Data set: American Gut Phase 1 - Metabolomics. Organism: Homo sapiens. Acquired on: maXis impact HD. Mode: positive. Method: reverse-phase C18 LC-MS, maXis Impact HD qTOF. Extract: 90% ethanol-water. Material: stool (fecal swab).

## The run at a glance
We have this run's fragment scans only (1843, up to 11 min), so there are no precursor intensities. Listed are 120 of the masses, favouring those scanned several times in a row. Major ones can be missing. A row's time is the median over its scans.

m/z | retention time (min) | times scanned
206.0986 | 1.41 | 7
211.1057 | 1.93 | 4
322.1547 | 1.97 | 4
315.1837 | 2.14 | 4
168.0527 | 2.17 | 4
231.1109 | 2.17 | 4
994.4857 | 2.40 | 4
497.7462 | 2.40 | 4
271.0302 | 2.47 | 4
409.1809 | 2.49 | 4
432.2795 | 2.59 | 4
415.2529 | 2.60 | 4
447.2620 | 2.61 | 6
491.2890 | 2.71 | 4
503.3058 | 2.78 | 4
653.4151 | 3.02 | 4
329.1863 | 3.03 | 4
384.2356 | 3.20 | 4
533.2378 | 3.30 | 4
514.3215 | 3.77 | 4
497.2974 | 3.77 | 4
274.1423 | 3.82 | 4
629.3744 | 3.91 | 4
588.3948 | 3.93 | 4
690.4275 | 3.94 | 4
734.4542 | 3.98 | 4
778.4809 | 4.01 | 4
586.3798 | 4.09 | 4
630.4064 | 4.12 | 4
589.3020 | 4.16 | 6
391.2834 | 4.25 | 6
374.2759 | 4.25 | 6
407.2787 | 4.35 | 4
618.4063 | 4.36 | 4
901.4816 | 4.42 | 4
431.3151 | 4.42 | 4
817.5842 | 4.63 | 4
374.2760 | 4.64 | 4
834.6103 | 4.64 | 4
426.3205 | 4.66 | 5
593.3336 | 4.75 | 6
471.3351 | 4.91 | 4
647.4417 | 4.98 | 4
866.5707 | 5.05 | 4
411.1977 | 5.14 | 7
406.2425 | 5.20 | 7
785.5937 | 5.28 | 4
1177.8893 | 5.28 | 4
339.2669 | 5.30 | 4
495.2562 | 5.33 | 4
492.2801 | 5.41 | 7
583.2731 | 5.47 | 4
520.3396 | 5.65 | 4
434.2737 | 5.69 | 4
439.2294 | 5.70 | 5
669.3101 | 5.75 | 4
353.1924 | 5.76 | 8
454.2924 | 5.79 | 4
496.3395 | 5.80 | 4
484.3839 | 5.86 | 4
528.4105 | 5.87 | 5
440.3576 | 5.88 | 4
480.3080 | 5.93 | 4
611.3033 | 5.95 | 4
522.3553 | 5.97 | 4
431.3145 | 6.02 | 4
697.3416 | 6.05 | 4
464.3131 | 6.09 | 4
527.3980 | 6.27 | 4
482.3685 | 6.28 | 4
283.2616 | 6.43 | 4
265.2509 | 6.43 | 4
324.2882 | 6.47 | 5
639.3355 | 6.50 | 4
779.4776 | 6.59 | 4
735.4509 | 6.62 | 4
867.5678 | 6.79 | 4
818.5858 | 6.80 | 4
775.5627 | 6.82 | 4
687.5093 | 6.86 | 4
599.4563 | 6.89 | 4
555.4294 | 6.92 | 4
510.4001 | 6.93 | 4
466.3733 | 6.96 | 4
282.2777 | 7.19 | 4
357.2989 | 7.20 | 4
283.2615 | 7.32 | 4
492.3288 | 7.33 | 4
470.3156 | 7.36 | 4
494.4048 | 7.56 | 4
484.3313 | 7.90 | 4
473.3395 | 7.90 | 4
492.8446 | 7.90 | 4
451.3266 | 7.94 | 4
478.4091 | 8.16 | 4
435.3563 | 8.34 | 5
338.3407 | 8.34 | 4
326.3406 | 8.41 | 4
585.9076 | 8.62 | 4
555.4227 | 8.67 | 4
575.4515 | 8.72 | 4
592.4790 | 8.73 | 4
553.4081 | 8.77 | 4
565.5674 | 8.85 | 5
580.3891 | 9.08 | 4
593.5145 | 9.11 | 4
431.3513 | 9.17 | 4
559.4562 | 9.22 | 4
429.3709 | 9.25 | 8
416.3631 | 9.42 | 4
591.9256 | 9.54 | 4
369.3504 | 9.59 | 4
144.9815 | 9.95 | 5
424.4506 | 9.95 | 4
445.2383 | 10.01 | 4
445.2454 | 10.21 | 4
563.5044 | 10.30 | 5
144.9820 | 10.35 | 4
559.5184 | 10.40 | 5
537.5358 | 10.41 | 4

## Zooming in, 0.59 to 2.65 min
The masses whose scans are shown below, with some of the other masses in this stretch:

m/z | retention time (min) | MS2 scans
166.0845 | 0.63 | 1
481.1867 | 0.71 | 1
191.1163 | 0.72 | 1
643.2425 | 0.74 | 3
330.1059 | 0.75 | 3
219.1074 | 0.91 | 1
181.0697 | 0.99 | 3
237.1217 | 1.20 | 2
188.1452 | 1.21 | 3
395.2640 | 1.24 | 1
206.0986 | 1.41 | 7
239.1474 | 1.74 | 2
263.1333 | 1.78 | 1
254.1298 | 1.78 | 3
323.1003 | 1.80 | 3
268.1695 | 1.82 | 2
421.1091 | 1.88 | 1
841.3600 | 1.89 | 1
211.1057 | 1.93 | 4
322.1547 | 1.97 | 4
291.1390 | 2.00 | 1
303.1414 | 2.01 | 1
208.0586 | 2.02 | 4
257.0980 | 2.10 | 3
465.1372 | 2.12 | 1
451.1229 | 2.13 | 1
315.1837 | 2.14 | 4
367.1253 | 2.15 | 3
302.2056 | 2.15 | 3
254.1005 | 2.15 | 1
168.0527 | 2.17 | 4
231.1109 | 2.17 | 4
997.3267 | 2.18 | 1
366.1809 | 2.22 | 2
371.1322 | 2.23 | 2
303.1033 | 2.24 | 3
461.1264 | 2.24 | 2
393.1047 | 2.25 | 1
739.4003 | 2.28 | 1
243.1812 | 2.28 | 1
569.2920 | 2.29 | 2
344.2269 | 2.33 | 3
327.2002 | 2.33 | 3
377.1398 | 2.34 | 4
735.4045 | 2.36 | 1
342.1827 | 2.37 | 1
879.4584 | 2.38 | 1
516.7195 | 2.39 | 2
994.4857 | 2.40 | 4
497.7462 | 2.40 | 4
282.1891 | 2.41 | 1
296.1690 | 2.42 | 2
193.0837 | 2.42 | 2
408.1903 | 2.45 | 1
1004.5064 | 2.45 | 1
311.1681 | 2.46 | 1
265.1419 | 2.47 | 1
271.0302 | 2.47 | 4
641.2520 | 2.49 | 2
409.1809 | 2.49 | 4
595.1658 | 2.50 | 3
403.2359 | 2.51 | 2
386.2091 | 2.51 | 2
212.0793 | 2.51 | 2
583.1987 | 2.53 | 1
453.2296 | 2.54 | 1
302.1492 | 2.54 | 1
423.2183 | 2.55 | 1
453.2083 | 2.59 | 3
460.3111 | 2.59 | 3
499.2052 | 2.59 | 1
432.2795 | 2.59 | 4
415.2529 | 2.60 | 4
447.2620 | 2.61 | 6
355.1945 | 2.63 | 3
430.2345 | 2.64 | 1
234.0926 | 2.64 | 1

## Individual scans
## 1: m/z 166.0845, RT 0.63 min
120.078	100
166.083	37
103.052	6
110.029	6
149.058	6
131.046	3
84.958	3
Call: Ion formula C9H12NO2+; adduct and structure open. (p = 1.00). Class: Carboxylic acids and derivatives.
Assigned peaks:
  166.083 C9H12NO2+ precursor
  149.058 C9H9O2+ (loss of NH3)
  120.078 C8H10N+ (loss of CH2O2)
  103.052 C8H7+ (loss of CH5NO2)

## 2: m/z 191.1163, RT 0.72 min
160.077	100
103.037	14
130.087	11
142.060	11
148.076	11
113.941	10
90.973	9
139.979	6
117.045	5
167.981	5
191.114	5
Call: Likely formula C11H14N2O ([M+H]+, ion C11H15N2O+). (p = 0.71).
Assigned peaks:
  160.077 C10H10NO+ (loss of CH5N)
  148.076 C9H10NO+ (loss of C2H5N)
  117.045 C7H5N2+ (loss of C4H10O)
Possible structures for C11H14N2O [M+H]+ (probability):
  N-Methylserotonin, CNCCc1c[nH]c2ccc(O)cc12: 0.16
  3-(1,3-benzoxazol-2-yl)-N-methylpropan-1-amine, CNCCCc1nc2ccccc2o1: 0.08
  2-HO-NMT, CNCCC1C(=O)Nc2ccccc21: 0.08
  something else: 0.68

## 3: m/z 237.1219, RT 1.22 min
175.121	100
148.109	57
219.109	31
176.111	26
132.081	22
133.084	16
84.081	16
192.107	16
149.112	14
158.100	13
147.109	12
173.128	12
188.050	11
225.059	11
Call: Best ion formula, uncertain: C12H17N2O3+. (p = 0.88).
Assigned peaks:
  219.109 C12H15N2O2+ (loss of H2O)
  175.121 C11H15N2+ (loss of CH2O3)
  132.081 C9H10N+ (loss of C3H7NO3)
  84.081 C5H10N+ (loss of C7H7NO3)

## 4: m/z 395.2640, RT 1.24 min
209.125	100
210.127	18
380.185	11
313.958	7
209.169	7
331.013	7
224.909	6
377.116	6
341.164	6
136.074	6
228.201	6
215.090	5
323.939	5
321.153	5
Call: Best ion formula, uncertain: C20H35N4O4+. A better scan would help confirm this. (p = 0.79).
Assigned peaks:
  215.090 C11H11N4O+

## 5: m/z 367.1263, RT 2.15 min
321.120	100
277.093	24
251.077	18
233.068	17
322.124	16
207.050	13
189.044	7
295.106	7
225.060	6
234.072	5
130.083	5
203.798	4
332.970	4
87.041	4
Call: Likely formula C18H17F3N2O3 ([M+H]+, ion C18H18F3N2O3+). A better scan would help confirm this. (p = 0.80).
Assigned peaks:
  321.120 C17H16F3N2O+ (loss of CH2O2)
  277.093 C15H12F3N2+ (loss of C3H6O3)
  251.077 C13H10F3N2+ (loss of C5H8O3)
  233.068 C15H9N2O+
  225.060 C11H8F3N2+ (loss of C7H10O3)
Possible structures for C18H17F3N2O3 [M+H]+ (probability):
  Ridogrel, O=C(O)CCCCON=C(c1cccnc1)c1cccc(C(F)(F)F)c1: 0.25
  something else: 0.75

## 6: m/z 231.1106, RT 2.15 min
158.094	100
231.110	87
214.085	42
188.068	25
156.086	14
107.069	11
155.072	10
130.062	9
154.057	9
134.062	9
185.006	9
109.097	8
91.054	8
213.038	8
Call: Tentatively Tetrahydroharman-3-carboxylic acid, CC1NC(C(=O)O)Cc2c1[nH]c1ccccc21 (C13H14N2O2, [M+H]+). (p = 0.57).
Assigned peaks:
  231.110 C13H15N2O2+ precursor
  214.085 C13H12NO2+ (loss of NH3)
  188.068 C11H10NO2+ (loss of C2H5N)
  158.094 C11H12N+ (loss of C2H3NO2)
  91.054 C7H7+ (loss of C6H8N2O2)
Possible structures for C13H14N2O2 [M+H]+ (probability):
  Tetrahydroharman-3-carboxylic acid, CC1NC(C(=O)O)Cc2c1[nH]c1ccccc21: 0.57
  CC1c2c([nH]c3ccccc23)CNC1C(=O)O: 0.13
  something else: 0.30

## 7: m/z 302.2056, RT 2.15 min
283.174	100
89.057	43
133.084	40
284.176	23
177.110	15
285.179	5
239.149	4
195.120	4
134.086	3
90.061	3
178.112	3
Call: Reads as magnesium adduct ion (MgC16H31O2Na+). (p = 0.53)

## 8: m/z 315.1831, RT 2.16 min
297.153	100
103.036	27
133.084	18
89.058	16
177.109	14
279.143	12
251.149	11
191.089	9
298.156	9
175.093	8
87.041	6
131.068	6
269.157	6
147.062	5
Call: Reads as magnesium adduct ion (MgC15H31O3S+). (p = 0.50)

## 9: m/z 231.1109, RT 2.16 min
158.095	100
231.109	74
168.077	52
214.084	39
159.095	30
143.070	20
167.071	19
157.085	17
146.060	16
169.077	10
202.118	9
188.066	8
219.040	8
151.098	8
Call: Tentatively Tetrahydroharman-3-carboxylic acid, CC1NC(C(=O)O)Cc2c1[nH]c1ccccc21 (C13H14N2O2, [M+H]+). (p = 0.70). Class: Harmala alkaloids. A better scan would help confirm this.
Assigned peaks:
  231.109 C13H15N2O2+ precursor
  214.084 C13H12NO2+ (loss of NH3)
  158.095 C11H12N+ (loss of C2H3NO2)
  146.060 C9H8NO+ (loss of C4H7NO)
Possible structures for C13H14N2O2 [M+H]+ (probability):
  Tetrahydroharman-3-carboxylic acid, CC1NC(C(=O)O)Cc2c1[nH]c1ccccc21: 0.70
  something else: 0.30

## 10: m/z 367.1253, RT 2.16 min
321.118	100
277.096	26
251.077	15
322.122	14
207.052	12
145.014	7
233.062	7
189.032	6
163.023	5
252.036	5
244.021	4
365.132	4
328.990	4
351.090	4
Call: Best ion formula, uncertain: C20H19N2O5+. A better scan would help confirm this. (p = 0.80).
Assigned peaks:
  321.118 C19H17N2O3+ (loss of CH2O2)
  277.096 C17H13N2O2+ (loss of C3H6O3)
  145.014 C5H5O5+

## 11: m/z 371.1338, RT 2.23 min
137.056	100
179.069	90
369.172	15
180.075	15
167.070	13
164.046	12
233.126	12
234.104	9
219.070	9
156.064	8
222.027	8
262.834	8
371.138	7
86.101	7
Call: Formula candidates: C18H19N4O5+ 0.15.

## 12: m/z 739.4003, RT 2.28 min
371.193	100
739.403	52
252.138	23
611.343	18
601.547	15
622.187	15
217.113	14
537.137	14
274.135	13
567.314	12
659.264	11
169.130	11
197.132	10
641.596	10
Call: No annotation.

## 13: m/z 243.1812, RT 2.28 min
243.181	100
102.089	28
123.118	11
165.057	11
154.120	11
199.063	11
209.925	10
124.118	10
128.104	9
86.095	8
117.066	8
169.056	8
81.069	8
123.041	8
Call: Small ions: 123.118 C9H15+, 86.095 C5H12N+. Often a marker: 86.095 (leucine or isoleucine immonium); isomers are possible.

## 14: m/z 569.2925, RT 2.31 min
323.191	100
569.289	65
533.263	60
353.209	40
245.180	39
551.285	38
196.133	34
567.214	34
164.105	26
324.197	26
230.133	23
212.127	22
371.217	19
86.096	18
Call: Small ions: 86.096 C5H12N+. Often a marker: 86.096 (leucine or isoleucine immonium); isomers are possible.

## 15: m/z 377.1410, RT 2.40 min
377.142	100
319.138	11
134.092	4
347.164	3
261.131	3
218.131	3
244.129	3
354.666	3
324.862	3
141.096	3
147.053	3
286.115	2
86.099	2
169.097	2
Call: Best ion formula, uncertain: C14H26NaO10+. A better scan would help confirm this.

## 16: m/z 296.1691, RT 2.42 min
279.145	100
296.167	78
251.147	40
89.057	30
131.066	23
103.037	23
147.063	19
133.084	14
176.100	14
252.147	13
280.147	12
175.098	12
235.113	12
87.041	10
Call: Best ion formula, uncertain: C15H23N2O4+. What was isolated is the M+1 isotope of that ion. (p = 0.54)

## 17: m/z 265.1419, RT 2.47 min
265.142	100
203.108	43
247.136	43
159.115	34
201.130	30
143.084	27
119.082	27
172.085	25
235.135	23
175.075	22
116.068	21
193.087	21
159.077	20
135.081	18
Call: Neutral losses: C6H10O4 to 119.082. Small ions: 116.068 C5H10NO2+.

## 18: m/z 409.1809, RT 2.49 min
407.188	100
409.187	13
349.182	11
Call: Best ion formula, uncertain: C22H25N4O4+. A better scan would help confirm this. Much of the strong signal is not assigned to this ion.

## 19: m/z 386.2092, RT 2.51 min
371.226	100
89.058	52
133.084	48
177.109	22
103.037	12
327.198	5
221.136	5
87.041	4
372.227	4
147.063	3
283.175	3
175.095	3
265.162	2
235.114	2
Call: Reads as magnesium adduct ion (MgC13H34N2O9+). A better scan would help confirm this. (p = 0.73)

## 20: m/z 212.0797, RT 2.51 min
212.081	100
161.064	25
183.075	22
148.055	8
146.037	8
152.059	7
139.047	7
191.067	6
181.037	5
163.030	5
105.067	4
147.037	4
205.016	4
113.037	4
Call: Best ion formula, uncertain: C12H10N3O+. A better scan would help confirm this.

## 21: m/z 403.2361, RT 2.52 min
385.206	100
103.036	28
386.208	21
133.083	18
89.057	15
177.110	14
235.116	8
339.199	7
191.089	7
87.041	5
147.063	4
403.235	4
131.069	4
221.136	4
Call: Reads as magnesium adduct ion (MgC14H36N4O6Na+). (p = 0.73)

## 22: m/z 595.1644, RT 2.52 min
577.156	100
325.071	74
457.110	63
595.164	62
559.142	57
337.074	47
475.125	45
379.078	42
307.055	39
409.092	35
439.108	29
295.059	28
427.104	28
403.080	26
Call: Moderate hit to Vicenin 2, O=c1cc(-c2ccc(O)cc2)oc2c(C3OC(CO)C(O)C(O)C3O)c(O)c(C3OC(CO)C(O)C(O)C3O)c(O)c12; C27H30O15 as [M+H]+. The formula is firmer than the structure.
Assigned peaks:
  595.164 C27H31O15+ precursor
  577.156 C27H29O14+ (loss of H2O)
  559.142 C27H27O13+ (loss of 2 H2O)
  475.125 C23H23O11+ (loss of C4H8O4)
  457.110 C23H21O10+ (loss of C4H10O5)
  439.108 C16H23O14+ (loss of C11H8O)
  409.092 C15H21O13+ (loss of C12H10O2)
  337.074 C12H17O11+
  295.059 C17H11O5+

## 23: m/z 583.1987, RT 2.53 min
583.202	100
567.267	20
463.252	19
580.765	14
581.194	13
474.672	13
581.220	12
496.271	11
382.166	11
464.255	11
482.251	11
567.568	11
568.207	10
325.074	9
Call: Best ion formula, uncertain: C26H32N4NaO10+. Another ion of the same compound would help confirm this. (p = 0.56)

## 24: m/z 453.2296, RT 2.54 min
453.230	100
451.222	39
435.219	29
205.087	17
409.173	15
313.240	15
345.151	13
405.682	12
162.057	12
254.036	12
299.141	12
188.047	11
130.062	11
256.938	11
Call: Best ion formula, uncertain: C19H34N4NaO7+. Another ion of the same compound would help confirm this. (p = 0.72).
Assigned peaks:
  435.219 C19H32N4NaO6+ (loss of H2O)
  299.141 C13H24NaO6+ (loss of C6H10N4O)
  254.036 C7H9N3NaO6+ (loss of C12H25NO)

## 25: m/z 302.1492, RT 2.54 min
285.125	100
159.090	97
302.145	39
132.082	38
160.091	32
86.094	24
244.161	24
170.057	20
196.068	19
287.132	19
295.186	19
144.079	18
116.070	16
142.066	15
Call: [M+H]+ of C16H19N3O3; a weak lead is trp-pro, NC(Cc1c[nH]c2ccccc12)C(=O)N1CCCC1C(=O)O or something close to it. (p = 0.59). Class: Carboxylic acids and derivatives.
Assigned peaks:
  302.145 C16H20N3O3+ precursor
  285.125 C16H17N2O3+ (loss of NH3)
  196.068 C8H10N3O3+ (loss of C8H10)
  170.057 C6H8N3O3+ (loss of C10H12)
  159.090 C10H11N2+ (loss of C6H9NO3)
  144.079 C10H10N+ (loss of C6H10N2O3)
  142.066 C10H8N+ (loss of C6H12N2O3)
  132.082 C9H10N+ (loss of C7H10N2O3)
  116.070 C5H10NO2+ (loss of C11H10N2O)

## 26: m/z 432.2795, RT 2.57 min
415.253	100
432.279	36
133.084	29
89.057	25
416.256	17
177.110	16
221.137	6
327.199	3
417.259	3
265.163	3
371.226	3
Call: [M+NH4]+ of C18H38O10, probably Nonaethylene glycol, OCCOCCOCCOCCOCCOCCOCCOCCOCCO. (p = 0.87). Class: Organooxygen compounds.
Assigned peaks:
  432.279 C18H42NO10+ precursor
  415.253 C18H39O10+ (loss of NH3)
  221.137 C10H21O5+ (*CCOCCOCCOCCOCCO)
  177.110 C8H17O4+ (*CCOCCOCCOCCO)
  89.057 C4H9O2+ (*CCOCCO)
Possible structures for C18H38O10 [M+NH4]+ (probability):
  Nonaethylene glycol, OCCOCCOCCOCCOCCOCCOCCOCCOCCO: 0.87
  something else: 0.13

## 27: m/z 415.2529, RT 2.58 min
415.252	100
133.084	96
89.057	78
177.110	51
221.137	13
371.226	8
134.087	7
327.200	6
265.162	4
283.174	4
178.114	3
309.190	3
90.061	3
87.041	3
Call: Appears at about the same time as scan 26, and together they fit one molecule, C18H38O10, as [M+NH4]+ there and [M+H]+ here. [M+H]+, C18H38O10, OCCOCCOCCOCCOCCOCCOCCOCCOCCO, Nonaethylene glycol [level 2]. (Organic oxygen compounds > Organooxygen compounds).
Assigned peaks:
  415.252 C18H39O10+ precursor
  371.226 C16H35O9+ (loss of C2H4O)
  327.200 C14H31O8+ (*OCCOCCOCCOCCOCCOCCOCCO)
  309.190 C14H29O7+ (*CCOCCOCCOCCOCCOCCOCCO)
  283.174 C12H27O7+ (*OCCOCCOCCOCCOCCOCCO)
  265.162 C12H25O6+ (*CCOCCOCCOCCOCCOCCO)
  221.137 C10H21O5+ (*CCOCCOCCOCCOCCO)
  177.110 C8H17O4+ (*CCOCCOCCOCCO)
  89.057 C4H9O2+ (*CCOCCO)

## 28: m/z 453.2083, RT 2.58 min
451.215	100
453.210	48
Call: Appears at about the same time as scan 26, and the two masses fit one molecule, C18H38O10, as [M+NH4]+ there and [M+K]+ here. That would make the ion C18H38KO10+.

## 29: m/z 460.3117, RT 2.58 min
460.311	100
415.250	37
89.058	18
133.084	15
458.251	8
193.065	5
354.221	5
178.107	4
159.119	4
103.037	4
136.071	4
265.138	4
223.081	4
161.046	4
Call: Neutral losses: C2H7N to 415.250. Small ions: 103.037 C4H7O3+, 89.058 C4H9O2+. Often a marker: 89.058 (polyethylene glycol unit); isomers are possible.

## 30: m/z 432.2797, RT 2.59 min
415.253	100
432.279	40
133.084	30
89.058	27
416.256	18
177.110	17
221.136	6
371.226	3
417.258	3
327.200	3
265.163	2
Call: [M+NH4]+ of C18H38O10, probably Nonaethylene glycol, OCCOCCOCCOCCOCCOCCOCCOCCOCCO. (p = 0.87).
Assigned peaks:
  432.279 C18H42NO10+ precursor
  415.253 C18H39O10+ (loss of NH3)
  221.136 C10H21O5+ (*CCOCCOCCOCCOCCO)
  177.110 C8H17O4+ (*CCOCCOCCOCCO)
  89.058 C4H9O2+ (*CCOCCO)
Possible structures for C18H38O10 [M+NH4]+ (probability):
  Nonaethylene glycol, OCCOCCOCCOCCOCCOCCOCCOCCOCCO: 0.87
  something else: 0.13

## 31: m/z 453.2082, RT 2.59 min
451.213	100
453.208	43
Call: Appears at about the same time as scan 26, and together they fit one molecule, C18H38O10, as [M+NH4]+ there and [M+K]+ here. The ion is then C18H38KO10+.

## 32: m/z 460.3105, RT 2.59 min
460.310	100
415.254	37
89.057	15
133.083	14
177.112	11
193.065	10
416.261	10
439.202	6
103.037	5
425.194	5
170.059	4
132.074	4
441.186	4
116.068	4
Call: Neutral losses: C2H7N to 415.254. Small ions: 103.037 C4H7O3+.

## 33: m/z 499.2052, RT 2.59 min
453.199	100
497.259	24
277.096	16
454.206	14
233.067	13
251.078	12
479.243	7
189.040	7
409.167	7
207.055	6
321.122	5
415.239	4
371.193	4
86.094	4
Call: Neutral losses: CH2O2 to 453.199. Formula candidates: C26H31N2O8+ 0.47; C30H31N2O3S+ 0.12.

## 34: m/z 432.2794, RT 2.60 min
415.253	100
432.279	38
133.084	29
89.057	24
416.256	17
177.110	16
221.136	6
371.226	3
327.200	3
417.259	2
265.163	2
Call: [M+NH4]+ of C18H38O10, probably Nonaethylene glycol, OCCOCCOCCOCCOCCOCCOCCOCCOCCO. (p = 0.87).
Assigned peaks:
  432.279 C18H42NO10+ precursor
  415.253 C18H39O10+ (loss of NH3)
  221.136 C10H21O5+ (*CCOCCOCCOCCOCCO)
  177.110 C8H17O4+ (*CCOCCOCCOCCO)
  89.057 C4H9O2+ (*CCOCCO)
Possible structures for C18H38O10 [M+NH4]+ (probability):
  Nonaethylene glycol, OCCOCCOCCOCCOCCOCCOCCOCCOCCO: 0.87
  something else: 0.13

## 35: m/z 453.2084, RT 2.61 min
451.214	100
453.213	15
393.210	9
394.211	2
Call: Appears at about the same time as scan 26, and the two masses fit one molecule, C18H38O10, as [M+NH4]+ there and [M+K]+ here. That would make the ion C18H38KO10+.

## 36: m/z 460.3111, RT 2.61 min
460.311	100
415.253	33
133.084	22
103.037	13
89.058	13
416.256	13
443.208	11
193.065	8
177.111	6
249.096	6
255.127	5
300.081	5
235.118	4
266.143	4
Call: Neutral losses: C2H7N to 415.253. Small ions: 103.037 C4H7O3+, 89.058 C4H9O2+. Often a marker: 89.058 (polyethylene glycol unit); isomers are possible.

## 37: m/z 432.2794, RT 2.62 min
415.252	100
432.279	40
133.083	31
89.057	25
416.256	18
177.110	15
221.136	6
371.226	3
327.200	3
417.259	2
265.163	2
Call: [M+NH4]+ of C18H38O10, probably Nonaethylene glycol, OCCOCCOCCOCCOCCOCCOCCOCCOCCO. (p = 0.87).
Assigned peaks:
  432.279 C18H42NO10+ precursor
  415.252 C18H39O10+ (loss of NH3)
  221.136 C10H21O5+ (*CCOCCOCCOCCOCCO)
  177.110 C8H17O4+ (*CCOCCOCCOCCO)
  89.057 C4H9O2+ (*CCOCCO)
Possible structures for C18H38O10 [M+NH4]+ (probability):
  Nonaethylene glycol, OCCOCCOCCOCCOCCOCCOCCOCCOCCO: 0.87
  something else: 0.13

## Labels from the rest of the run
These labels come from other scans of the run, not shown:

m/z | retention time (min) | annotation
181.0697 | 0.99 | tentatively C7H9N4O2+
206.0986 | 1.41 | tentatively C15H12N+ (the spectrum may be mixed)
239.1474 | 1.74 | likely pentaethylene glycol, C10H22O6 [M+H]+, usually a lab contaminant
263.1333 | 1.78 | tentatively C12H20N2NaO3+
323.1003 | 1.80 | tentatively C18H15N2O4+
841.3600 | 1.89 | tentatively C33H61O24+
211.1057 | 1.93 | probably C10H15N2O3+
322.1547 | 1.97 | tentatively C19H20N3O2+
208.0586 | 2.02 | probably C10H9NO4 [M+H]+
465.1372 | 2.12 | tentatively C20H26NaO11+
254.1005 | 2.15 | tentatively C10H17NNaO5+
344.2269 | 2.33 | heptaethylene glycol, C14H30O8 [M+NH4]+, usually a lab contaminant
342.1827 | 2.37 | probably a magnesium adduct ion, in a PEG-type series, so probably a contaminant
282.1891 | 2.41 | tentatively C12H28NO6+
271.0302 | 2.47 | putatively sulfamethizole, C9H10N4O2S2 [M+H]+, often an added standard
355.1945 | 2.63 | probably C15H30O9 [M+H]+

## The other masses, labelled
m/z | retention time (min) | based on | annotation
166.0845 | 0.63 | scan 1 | C9H12NO2+
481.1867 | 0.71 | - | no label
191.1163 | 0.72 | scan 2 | probably C11H14N2O [M+H]+
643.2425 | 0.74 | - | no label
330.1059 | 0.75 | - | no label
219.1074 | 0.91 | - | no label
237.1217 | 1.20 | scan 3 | tentatively C12H17N2O3+
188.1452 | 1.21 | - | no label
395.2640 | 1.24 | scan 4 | tentatively C20H35N4O4+
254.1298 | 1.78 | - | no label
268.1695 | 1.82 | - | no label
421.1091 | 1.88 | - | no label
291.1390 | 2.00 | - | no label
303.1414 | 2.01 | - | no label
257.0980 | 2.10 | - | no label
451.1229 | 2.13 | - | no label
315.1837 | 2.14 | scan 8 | probably a magnesium adduct ion
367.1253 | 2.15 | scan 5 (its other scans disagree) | probably C18H17F3N2O3 [M+H]+
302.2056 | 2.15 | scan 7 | probably a magnesium adduct ion
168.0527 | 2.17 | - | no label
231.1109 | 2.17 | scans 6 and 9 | tentatively Tetrahydroharman-3-carboxylic acid, C13H14N2O2 [M+H]+
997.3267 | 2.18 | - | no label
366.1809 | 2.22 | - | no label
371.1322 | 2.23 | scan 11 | no label
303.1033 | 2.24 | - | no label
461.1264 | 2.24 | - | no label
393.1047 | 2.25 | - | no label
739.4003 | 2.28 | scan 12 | no label
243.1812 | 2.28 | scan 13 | no label
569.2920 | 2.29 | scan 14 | no label
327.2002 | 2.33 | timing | probably [M+H]+ of the molecule that gives 344.2269 (heptaethylene glycol), usually a lab contaminant
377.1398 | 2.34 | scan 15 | tentatively C14H26NaO10+
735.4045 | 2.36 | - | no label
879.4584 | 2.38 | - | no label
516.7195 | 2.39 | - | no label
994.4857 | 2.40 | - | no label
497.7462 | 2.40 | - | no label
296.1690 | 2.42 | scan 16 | perhaps an isotope peak of C15H23N2O4+
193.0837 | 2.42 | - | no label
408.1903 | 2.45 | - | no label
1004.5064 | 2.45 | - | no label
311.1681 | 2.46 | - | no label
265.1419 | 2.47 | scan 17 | no label
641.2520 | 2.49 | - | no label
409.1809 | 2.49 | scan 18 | tentatively C22H25N4O4+ (the spectrum may be mixed)
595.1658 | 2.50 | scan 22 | tentatively Vicenin 2 or an isomer, C27H30O15 [M+H]+
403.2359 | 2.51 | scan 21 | probably a magnesium adduct ion
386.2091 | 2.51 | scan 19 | probably a magnesium adduct ion, in a PEG-type series, so probably a contaminant
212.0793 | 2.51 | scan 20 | tentatively C12H10N3O+
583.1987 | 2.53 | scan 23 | tentatively C26H32N4NaO10+
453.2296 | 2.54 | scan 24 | tentatively C19H34N4NaO7+
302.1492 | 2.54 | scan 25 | tentatively trp-pro or an isomer, C16H19N3O3 [M+H]+
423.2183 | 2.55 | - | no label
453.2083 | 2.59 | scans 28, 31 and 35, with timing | probably [M+K]+ of the molecule that gives 415.2529 (putatively Nonaethylene glycol), usually a lab contaminant
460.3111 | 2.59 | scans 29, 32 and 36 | no label
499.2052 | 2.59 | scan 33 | no label
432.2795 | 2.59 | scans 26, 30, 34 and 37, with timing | probably [M+NH4]+ of the molecule that gives 415.2529 (putatively Nonaethylene glycol), usually a lab contaminant
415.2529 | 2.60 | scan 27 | putatively Nonaethylene glycol, C18H38O10 [M+H]+, usually a lab contaminant
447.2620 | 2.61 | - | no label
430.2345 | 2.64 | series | probably a PEG-type polymer or detergent, one of a series 44.026 Da apart in neutral mass
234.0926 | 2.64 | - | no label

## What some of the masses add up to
- At 2.33 min, 2 masses probably come from one molecule, heptaethylene glycol (C14H30O8), usually a lab contaminant: 344.2269 [M+NH4]+ and 327.2002 [M+H]+.
- At 2.60 min, 3 masses probably come from one molecule, putatively Nonaethylene glycol (C18H38O10), usually a lab contaminant: 415.2529 [M+H]+, 432.2795 [M+NH4]+ and 453.2083 [M+K]+.